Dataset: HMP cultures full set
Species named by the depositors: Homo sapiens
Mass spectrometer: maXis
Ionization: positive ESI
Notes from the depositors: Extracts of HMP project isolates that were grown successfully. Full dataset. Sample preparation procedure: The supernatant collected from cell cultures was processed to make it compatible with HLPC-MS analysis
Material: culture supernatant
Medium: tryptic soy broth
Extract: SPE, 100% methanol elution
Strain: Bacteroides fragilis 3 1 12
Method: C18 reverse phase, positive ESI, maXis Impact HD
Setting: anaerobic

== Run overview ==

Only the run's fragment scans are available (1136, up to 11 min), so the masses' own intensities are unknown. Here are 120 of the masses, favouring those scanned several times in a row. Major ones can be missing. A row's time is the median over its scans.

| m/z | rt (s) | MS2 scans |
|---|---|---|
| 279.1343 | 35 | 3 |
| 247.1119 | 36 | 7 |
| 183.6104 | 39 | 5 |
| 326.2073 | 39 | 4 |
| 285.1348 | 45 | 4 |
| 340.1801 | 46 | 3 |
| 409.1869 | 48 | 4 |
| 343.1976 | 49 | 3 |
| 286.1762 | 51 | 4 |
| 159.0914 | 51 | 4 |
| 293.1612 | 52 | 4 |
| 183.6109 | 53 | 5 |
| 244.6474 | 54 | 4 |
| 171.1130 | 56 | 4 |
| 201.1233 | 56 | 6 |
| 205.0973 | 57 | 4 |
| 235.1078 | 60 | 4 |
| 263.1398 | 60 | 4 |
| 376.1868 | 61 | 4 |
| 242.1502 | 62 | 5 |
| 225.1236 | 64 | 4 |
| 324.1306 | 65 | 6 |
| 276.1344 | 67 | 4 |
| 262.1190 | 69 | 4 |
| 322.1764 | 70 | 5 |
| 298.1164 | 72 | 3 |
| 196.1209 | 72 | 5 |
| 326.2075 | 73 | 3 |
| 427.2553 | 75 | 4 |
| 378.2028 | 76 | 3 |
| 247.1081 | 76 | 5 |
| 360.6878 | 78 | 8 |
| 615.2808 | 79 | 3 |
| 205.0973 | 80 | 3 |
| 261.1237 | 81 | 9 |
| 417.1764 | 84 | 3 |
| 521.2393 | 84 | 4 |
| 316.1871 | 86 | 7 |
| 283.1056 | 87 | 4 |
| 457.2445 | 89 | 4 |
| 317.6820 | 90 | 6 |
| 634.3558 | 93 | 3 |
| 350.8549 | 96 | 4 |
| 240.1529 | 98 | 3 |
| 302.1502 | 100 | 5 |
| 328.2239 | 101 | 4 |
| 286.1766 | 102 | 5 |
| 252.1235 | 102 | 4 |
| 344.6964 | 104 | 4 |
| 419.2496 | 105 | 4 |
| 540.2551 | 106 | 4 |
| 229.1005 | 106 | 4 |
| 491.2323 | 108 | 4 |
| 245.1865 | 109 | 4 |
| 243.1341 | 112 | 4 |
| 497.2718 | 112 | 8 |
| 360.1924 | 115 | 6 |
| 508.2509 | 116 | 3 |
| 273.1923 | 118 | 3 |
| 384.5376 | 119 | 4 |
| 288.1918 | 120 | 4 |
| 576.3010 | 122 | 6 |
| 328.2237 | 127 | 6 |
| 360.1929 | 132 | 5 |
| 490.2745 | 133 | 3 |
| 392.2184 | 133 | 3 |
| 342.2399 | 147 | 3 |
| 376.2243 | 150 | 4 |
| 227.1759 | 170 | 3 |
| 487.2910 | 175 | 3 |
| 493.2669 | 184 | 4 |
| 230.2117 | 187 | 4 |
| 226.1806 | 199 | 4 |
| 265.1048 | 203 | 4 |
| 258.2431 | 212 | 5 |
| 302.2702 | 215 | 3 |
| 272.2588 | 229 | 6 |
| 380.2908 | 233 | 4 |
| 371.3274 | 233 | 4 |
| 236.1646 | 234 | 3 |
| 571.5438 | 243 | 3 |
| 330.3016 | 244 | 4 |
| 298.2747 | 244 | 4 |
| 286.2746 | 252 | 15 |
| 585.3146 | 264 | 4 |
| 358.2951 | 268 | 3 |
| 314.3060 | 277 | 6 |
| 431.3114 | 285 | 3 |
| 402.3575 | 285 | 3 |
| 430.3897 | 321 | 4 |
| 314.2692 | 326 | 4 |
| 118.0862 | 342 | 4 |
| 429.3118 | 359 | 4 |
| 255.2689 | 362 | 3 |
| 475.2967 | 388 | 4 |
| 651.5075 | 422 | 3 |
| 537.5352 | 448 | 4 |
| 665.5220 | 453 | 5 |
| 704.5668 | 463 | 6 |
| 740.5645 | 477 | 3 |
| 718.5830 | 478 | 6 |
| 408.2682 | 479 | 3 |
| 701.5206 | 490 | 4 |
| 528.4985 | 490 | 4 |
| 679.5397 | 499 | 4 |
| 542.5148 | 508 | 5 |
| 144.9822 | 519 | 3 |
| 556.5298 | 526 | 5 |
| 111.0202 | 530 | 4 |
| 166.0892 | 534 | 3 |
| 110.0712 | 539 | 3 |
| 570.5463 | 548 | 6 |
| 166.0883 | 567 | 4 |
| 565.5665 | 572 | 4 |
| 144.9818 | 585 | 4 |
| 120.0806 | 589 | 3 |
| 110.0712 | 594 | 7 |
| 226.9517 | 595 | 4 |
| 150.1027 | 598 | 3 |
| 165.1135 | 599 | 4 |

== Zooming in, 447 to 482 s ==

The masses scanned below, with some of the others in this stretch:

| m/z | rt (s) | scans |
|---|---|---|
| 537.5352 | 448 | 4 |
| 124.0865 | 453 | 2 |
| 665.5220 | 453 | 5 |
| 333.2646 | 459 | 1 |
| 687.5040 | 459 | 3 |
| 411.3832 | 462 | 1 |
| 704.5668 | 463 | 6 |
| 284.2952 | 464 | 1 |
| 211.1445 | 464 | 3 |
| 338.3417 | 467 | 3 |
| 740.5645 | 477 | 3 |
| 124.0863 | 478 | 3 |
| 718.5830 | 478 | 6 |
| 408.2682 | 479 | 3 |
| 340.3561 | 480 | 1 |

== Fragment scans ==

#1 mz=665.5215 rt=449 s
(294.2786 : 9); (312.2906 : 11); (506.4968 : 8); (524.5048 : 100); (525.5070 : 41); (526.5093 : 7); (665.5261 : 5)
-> C35H74N2O7P+; most likely C35H73N2O7P as [M+H]+. No structure assigned. Confidence 0.99. Class: Organic phosphoric acids and derivatives.
Annotated peaks: 665.5261 = C35H74N2O7P+ (precursor) | 524.5048 = C33H66NO3+ | 312.2906 = C19H38NO2+ | 294.2786 = C19H36NO+

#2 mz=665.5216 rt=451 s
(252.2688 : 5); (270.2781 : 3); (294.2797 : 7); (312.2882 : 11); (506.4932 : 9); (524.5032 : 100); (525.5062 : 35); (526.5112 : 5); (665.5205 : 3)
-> C35H74N2O7P+; most likely C35H73N2O7P as [M+H]+. No structure assigned. Confidence 0.99.
Annotated peaks: 665.5205 = C35H74N2O7P+ (precursor) | 524.5032 = C33H66NO3+ | 506.4932 = C33H64NO2+ | 312.2882 = C19H38NO2+ | 294.2797 = C19H36NO+ | 252.2688 = C17H34N+

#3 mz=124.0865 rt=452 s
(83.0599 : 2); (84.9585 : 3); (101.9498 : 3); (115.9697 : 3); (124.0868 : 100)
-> Ion formula C6H10N3+; adduct and structure open. This scan alone may not settle the call.

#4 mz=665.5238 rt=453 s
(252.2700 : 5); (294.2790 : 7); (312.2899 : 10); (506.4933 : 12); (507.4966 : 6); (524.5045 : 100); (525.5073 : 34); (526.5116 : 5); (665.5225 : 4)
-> C35H74N2O7P+; most likely C35H73N2O7P as [M+H]+. No structure assigned. Confidence 0.99. Class: Organic phosphoric acids and derivatives.
Annotated peaks: 665.5225 = C35H74N2O7P+ (precursor) | 524.5045 = C33H66NO3+ | 506.4933 = C33H64NO2+ | 312.2899 = C19H38NO2+ | 294.2790 = C19H36NO+

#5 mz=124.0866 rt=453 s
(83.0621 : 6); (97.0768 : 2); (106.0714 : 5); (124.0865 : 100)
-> Ion formula C6H10N3+; adduct and structure open.

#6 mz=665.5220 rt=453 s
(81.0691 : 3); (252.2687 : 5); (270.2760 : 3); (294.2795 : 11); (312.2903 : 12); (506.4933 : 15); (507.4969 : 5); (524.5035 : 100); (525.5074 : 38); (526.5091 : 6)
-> C35H74N2O7P+; most likely C35H73N2O7P as [M+H]+. No structure assigned. Confidence 0.99. Class: Organic phosphoric acids and derivatives.
Annotated peaks: 524.5035 = C33H66NO3+ | 506.4933 = C33H64NO2+ | 312.2903 = C19H38NO2+ | 294.2795 = C19H36NO+ | 252.2687 = C17H34N+

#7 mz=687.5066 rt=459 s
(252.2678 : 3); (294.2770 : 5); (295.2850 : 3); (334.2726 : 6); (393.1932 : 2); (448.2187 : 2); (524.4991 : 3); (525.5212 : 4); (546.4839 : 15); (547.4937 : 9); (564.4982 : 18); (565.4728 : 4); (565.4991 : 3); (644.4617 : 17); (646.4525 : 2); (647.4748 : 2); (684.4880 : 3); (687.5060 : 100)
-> Probably PE-Cer 33:0;O3, C35H73N2O7P, as [M+Na]+. Another ion of the same compound would help confirm this. Confidence 0.87.
Annotated peaks: 687.5060 = C35H73N2NaO7P+ (precursor) | 644.4617 = C33H68NNaO7P+ (C2H5N lost) | 546.4839 = C33H65NNaO3+ | 525.5212 = C34H69O3+ | 524.4991 = C33H66NO3+ | 252.2678 = C17H34N+

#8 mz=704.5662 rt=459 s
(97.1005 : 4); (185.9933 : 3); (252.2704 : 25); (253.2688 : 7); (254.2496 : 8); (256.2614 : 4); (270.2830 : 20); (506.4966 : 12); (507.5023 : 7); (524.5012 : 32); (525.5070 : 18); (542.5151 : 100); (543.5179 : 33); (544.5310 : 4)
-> C39H78NO9+; most likely C39H77NO9 as [M+H]+. No structure assigned. Confidence 0.89. Class: Sphingolipids.
Annotated peaks: 544.5310 = C33H70NO4+ | 542.5151 = C33H68NO4+ | 524.5012 = C33H66NO3+ | 256.2614 = C16H34NO+

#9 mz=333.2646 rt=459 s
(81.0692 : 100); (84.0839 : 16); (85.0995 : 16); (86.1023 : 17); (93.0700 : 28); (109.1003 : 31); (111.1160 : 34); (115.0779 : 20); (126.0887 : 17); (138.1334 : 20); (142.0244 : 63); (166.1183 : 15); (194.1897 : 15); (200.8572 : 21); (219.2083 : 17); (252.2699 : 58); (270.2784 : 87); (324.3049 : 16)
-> Fragments with one fitting formula: 111.1160 C8H15+, 93.0700 C7H9+, 81.0692 C6H9+.

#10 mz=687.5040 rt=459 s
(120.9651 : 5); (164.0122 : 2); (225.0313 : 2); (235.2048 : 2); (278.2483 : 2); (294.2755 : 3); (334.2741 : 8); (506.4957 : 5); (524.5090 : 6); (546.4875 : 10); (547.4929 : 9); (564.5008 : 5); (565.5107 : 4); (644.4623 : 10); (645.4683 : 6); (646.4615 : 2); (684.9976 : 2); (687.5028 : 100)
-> Probably PE-Cer 33:0;O3, C35H73N2O7P, as [M+Na]+. Another ion of the same compound would help confirm this. Confidence 0.83.
Annotated peaks: 687.5028 = C35H73N2NaO7P+ (precursor) | 644.4623 = C33H68NNaO7P+ (C2H5N lost) | 334.2741 = C21H36NO2+ | 294.2755 = C17H37NNaO+ | 278.2483 = C18H32NO+ | 235.2048 = C16H27O+

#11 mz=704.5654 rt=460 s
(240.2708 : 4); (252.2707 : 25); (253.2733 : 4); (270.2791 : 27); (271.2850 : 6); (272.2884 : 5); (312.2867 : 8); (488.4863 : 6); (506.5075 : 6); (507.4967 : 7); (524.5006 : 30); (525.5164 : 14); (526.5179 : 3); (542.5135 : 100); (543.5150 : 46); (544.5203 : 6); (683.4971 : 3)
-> C39H78NO9+; most likely C39H77NO9 as [M+H]+. No structure assigned. Confidence 0.87. Class: Sphingolipids.
Annotated peaks: 542.5135 = C33H68NO4+ | 524.5006 = C33H66NO3+ | 312.2867 = C19H38NO2+ | 270.2791 = C17H36NO+

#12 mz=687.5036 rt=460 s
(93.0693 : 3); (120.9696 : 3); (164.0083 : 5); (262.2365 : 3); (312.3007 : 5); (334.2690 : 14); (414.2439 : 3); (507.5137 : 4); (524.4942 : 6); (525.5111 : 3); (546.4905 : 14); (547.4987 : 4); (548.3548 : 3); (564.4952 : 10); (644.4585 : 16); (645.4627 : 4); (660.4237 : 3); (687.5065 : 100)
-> Probably PE-Cer 33:0;O3, C35H73N2O7P, as [M+Na]+. Another ion of the same compound would help confirm this. Confidence 0.88.
Annotated peaks: 687.5065 = C35H73N2NaO7P+ (precursor) | 644.4585 = C33H68NNaO7P+ (C2H5N lost) | 564.4952 = C33H67NNaO4+ | 507.5137 = C34H67O2+ | 334.2690 = C19H37NNaO2+ | 262.2365 = C14H32NO3+ | 164.0083 = C2H8NNaO4P+ | 93.0693 = C7H9+

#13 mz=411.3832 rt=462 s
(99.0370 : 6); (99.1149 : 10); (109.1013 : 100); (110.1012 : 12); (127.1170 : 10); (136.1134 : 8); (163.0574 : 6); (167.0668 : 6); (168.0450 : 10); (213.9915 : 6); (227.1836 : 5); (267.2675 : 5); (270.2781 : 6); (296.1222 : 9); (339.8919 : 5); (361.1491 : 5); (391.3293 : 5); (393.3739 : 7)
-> Best ion formula, uncertain: C26H51O3+. Confidence 0.89.
Possible structures for C26H50O3 [M+H]+ (probability): 4-(oxolan-2-yl)butan-2-yl octadecanoate, CCCCCCCCCCCCCCCCCC(=O)OC(C)CCC1CCCO1 14% | 6-(oxiran-2-yl)hexyl octadecanoate, CCCCCCCCCCCCCCCCCC(=O)OCCCCCCC1CO1 3% | octyl (Z,12R)-12-hydroxyoctadec-9-enoate, CCCCCCCCOC(=O)CCCCCCCC=CCC(O)CCCCCC 3% | none of these 80%
Annotated peaks: 393.3739 = C26H49O2+ (H2O lost) | 267.2675 = C18H35O+ | 109.1013 = C8H13+

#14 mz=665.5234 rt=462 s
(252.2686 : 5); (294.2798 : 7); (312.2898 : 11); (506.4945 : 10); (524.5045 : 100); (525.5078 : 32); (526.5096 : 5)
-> C35H74N2O7P+; most likely C35H73N2O7P as [M+H]+. No structure assigned. Confidence 0.99. Class: Organic phosphoric acids and derivatives.
Annotated peaks: 524.5045 = C33H66NO3+ | 506.4945 = C33H64NO2+ | 312.2898 = C19H38NO2+ | 294.2798 = C19H36NO+ | 252.2686 = C17H34N+

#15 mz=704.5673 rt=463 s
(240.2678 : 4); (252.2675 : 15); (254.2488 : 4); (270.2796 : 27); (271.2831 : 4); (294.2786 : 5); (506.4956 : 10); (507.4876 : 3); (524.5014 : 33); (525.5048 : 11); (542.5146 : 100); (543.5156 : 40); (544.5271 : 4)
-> C39H78NO9+; most likely C39H77NO9 as [M+H]+. No structure assigned. Confidence 0.91. Class: Sphingolipids.
Annotated peaks: 544.5271 = C33H70NO4+ | 542.5146 = C33H68NO4+ | 524.5014 = C33H66NO3+ | 506.4956 = C33H64NO2+ | 294.2786 = C19H36NO+ | 270.2796 = C17H36NO+ | 252.2675 = C17H34N+

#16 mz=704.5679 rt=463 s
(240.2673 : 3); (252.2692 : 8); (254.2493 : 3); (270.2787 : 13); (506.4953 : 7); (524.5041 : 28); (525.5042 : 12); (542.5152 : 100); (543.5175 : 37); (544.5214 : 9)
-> C39H78NO9+; most likely C39H77NO9 as [M+H]+. No structure assigned. Confidence 0.93. Class: Sphingolipids.
Annotated peaks: 542.5152 = C33H68NO4+ | 525.5042 = C37H65O+ | 524.5041 = C33H66NO3+ | 506.4953 = C33H64NO2+ | 270.2787 = C17H36NO+ | 252.2692 = C17H34N+

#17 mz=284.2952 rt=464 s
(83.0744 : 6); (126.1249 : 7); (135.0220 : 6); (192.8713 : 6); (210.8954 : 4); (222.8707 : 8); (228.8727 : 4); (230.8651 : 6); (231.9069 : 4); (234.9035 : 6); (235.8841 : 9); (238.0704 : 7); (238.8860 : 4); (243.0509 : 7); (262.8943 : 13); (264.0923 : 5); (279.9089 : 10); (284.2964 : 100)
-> Best ion formula, uncertain: C18H38NO+.

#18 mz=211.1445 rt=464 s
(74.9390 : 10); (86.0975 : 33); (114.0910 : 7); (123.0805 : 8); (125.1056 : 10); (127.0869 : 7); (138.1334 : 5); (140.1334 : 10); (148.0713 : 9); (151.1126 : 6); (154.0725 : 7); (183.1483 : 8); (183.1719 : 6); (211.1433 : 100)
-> Ion formula C11H19N2O2+; adduct and structure open. This scan alone may not settle the call.

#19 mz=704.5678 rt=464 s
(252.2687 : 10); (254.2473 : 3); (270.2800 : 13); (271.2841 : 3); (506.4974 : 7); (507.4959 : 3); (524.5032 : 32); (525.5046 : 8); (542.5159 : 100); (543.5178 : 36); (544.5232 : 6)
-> C39H78NO9+; most likely C39H77NO9 as [M+H]+. No structure assigned. Confidence 0.93. Class: Sphingolipids.
Annotated peaks: 542.5159 = C33H68NO4+ | 524.5032 = C33H66NO3+ | 270.2800 = C17H36NO+ | 252.2687 = C17H34N+

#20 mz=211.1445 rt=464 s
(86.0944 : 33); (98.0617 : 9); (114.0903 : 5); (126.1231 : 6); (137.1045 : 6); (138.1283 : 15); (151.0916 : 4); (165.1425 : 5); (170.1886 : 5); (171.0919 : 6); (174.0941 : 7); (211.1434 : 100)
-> Ion formula C11H19N2O2+; adduct and structure open.

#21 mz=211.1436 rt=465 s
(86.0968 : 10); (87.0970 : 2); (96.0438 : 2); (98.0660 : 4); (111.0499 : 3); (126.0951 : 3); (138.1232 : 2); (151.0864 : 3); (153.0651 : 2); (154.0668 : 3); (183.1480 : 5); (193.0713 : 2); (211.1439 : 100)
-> C11H19N2O2+; most likely C11H18N2O2 as [M+H]+. No structure assigned. Confidence 0.90. Class: Carboxylic acids and derivatives.
Possible structures for C11H18N2O2 [M+H]+ (probability): Cyclo(proline-leucine), CC(C)CC1NC(=O)C2CCCN2C1=O 21% | none of these 79%
Annotated peaks: 211.1439 = C11H19N2O2+ (precursor) | 183.1480 = C10H19N2O+ (CO lost) | 153.0651 = C7H9N2O2+ (C4H10 lost) | 151.0864 = C8H11N2O+ (C3H8O lost) | 96.0438 = C5H6NO+ | 86.0968 = C5H12N+

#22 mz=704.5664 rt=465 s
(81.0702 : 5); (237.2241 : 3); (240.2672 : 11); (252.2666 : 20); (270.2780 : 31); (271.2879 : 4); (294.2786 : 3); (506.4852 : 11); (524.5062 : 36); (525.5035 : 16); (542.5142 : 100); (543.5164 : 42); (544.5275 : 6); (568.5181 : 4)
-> C39H78NO9+; most likely C39H77NO9 as [M+H]+. No structure assigned. Confidence 0.89. Class: Sphingolipids.
Annotated peaks: 544.5275 = C33H70NO4+ | 542.5142 = C33H68NO4+ | 525.5035 = C37H65O+ | 524.5062 = C33H66NO3+ | 506.4852 = C37H62+• | 270.2780 = C17H36NO+ | 252.2666 = C17H34N+ | 240.2672 = C16H34N+ | 81.0702 = C6H9+

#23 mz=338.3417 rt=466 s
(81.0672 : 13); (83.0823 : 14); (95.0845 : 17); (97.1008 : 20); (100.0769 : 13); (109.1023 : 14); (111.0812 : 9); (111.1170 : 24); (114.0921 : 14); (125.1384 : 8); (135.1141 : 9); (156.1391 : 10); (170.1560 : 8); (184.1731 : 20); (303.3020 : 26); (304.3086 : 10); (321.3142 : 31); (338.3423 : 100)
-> Probably FA 22:1 amide, C22H43NO, as [M+H]+.

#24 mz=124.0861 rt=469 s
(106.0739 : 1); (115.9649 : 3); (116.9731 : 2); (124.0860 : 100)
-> Best ion formula, uncertain: C6H10N3+. This scan alone may not settle the call.

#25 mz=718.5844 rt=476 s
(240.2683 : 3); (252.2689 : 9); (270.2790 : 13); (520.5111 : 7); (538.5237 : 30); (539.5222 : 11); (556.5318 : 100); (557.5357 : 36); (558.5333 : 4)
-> C40H80NO9+; most likely C40H79NO9 as [M+H]+. No structure assigned. Confidence 0.97.
Annotated peaks: 556.5318 = C34H70NO4+ | 520.5111 = C34H66NO2+ | 270.2790 = C17H36NO+ | 252.2689 = C17H34N+

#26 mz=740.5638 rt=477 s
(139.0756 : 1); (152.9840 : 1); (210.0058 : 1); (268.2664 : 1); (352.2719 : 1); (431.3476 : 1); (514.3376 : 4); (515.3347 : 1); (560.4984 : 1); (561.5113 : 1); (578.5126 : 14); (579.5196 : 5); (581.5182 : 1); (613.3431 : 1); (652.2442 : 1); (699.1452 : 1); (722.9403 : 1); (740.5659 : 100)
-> Elutes with scan 25, and together they fit one molecule, C40H79NO9, as [M+H]+ there and [M+Na]+ here. A weak lead: HexCer 34:0;O3, C40H79NO9, [M+Na]+. Confidence 0.53.
Annotated peaks: 740.5659 = C40H79NNaO9+ (precursor) | 561.5113 = C33H69O6+ | 560.4984 = C34H67NNaO3+ | 431.3476 = C26H48NaO3+ | 139.0756 = C8H11O2+

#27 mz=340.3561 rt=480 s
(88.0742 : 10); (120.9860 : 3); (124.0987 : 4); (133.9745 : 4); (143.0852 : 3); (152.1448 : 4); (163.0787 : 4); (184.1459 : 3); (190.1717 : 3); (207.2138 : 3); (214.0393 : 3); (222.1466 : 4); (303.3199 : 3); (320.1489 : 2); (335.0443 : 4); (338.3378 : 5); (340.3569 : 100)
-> Best ion formula, uncertain: C22H46NO+. This scan alone may not settle the call.

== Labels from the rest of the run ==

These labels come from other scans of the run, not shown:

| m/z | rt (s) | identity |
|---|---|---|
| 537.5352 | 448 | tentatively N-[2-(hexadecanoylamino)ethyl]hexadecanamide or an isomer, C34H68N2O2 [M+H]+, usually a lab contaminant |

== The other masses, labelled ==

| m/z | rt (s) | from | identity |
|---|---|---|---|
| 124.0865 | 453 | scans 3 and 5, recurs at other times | probably C6H10N3+ (perhaps background, or a peak's tail) |
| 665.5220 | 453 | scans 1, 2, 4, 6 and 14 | probably C35H73N2O7P [M+H]+ |
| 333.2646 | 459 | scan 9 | unknown |
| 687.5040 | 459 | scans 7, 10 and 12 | likely PE-Cer 33:0;O3, C35H73N2O7P [M+Na]+ |
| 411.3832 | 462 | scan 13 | tentatively C26H51O3+ |
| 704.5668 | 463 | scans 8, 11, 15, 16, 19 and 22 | probably C39H77NO9 [M+H]+ |
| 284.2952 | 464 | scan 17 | tentatively C18H38NO+ |
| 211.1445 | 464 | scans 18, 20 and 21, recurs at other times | probably C11H18N2O2 [M+H]+ (perhaps background, or a peak's tail) |
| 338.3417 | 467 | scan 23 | likely FA 22:1 amide, C22H43NO [M+H]+, usually a lab contaminant |
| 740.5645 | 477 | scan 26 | tentatively HexCer 34:0;O3, C40H79NO9 [M+Na]+ |
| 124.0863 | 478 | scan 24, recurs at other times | tentatively C6H10N3+ (perhaps background, or a peak's tail) |
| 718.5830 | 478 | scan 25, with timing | probably [M+H]+ of the molecule that gives 740.5645 (tentatively HexCer 34:0;O3) |
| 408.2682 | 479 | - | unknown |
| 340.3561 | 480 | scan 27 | tentatively C22H46NO+ |

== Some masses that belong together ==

- At 477 s, 2 masses probably come from one molecule, tentatively HexCer 34:0;O3 (C40H79NO9): 740.5645 [M+Na]+ and 718.5830 [M+H]+.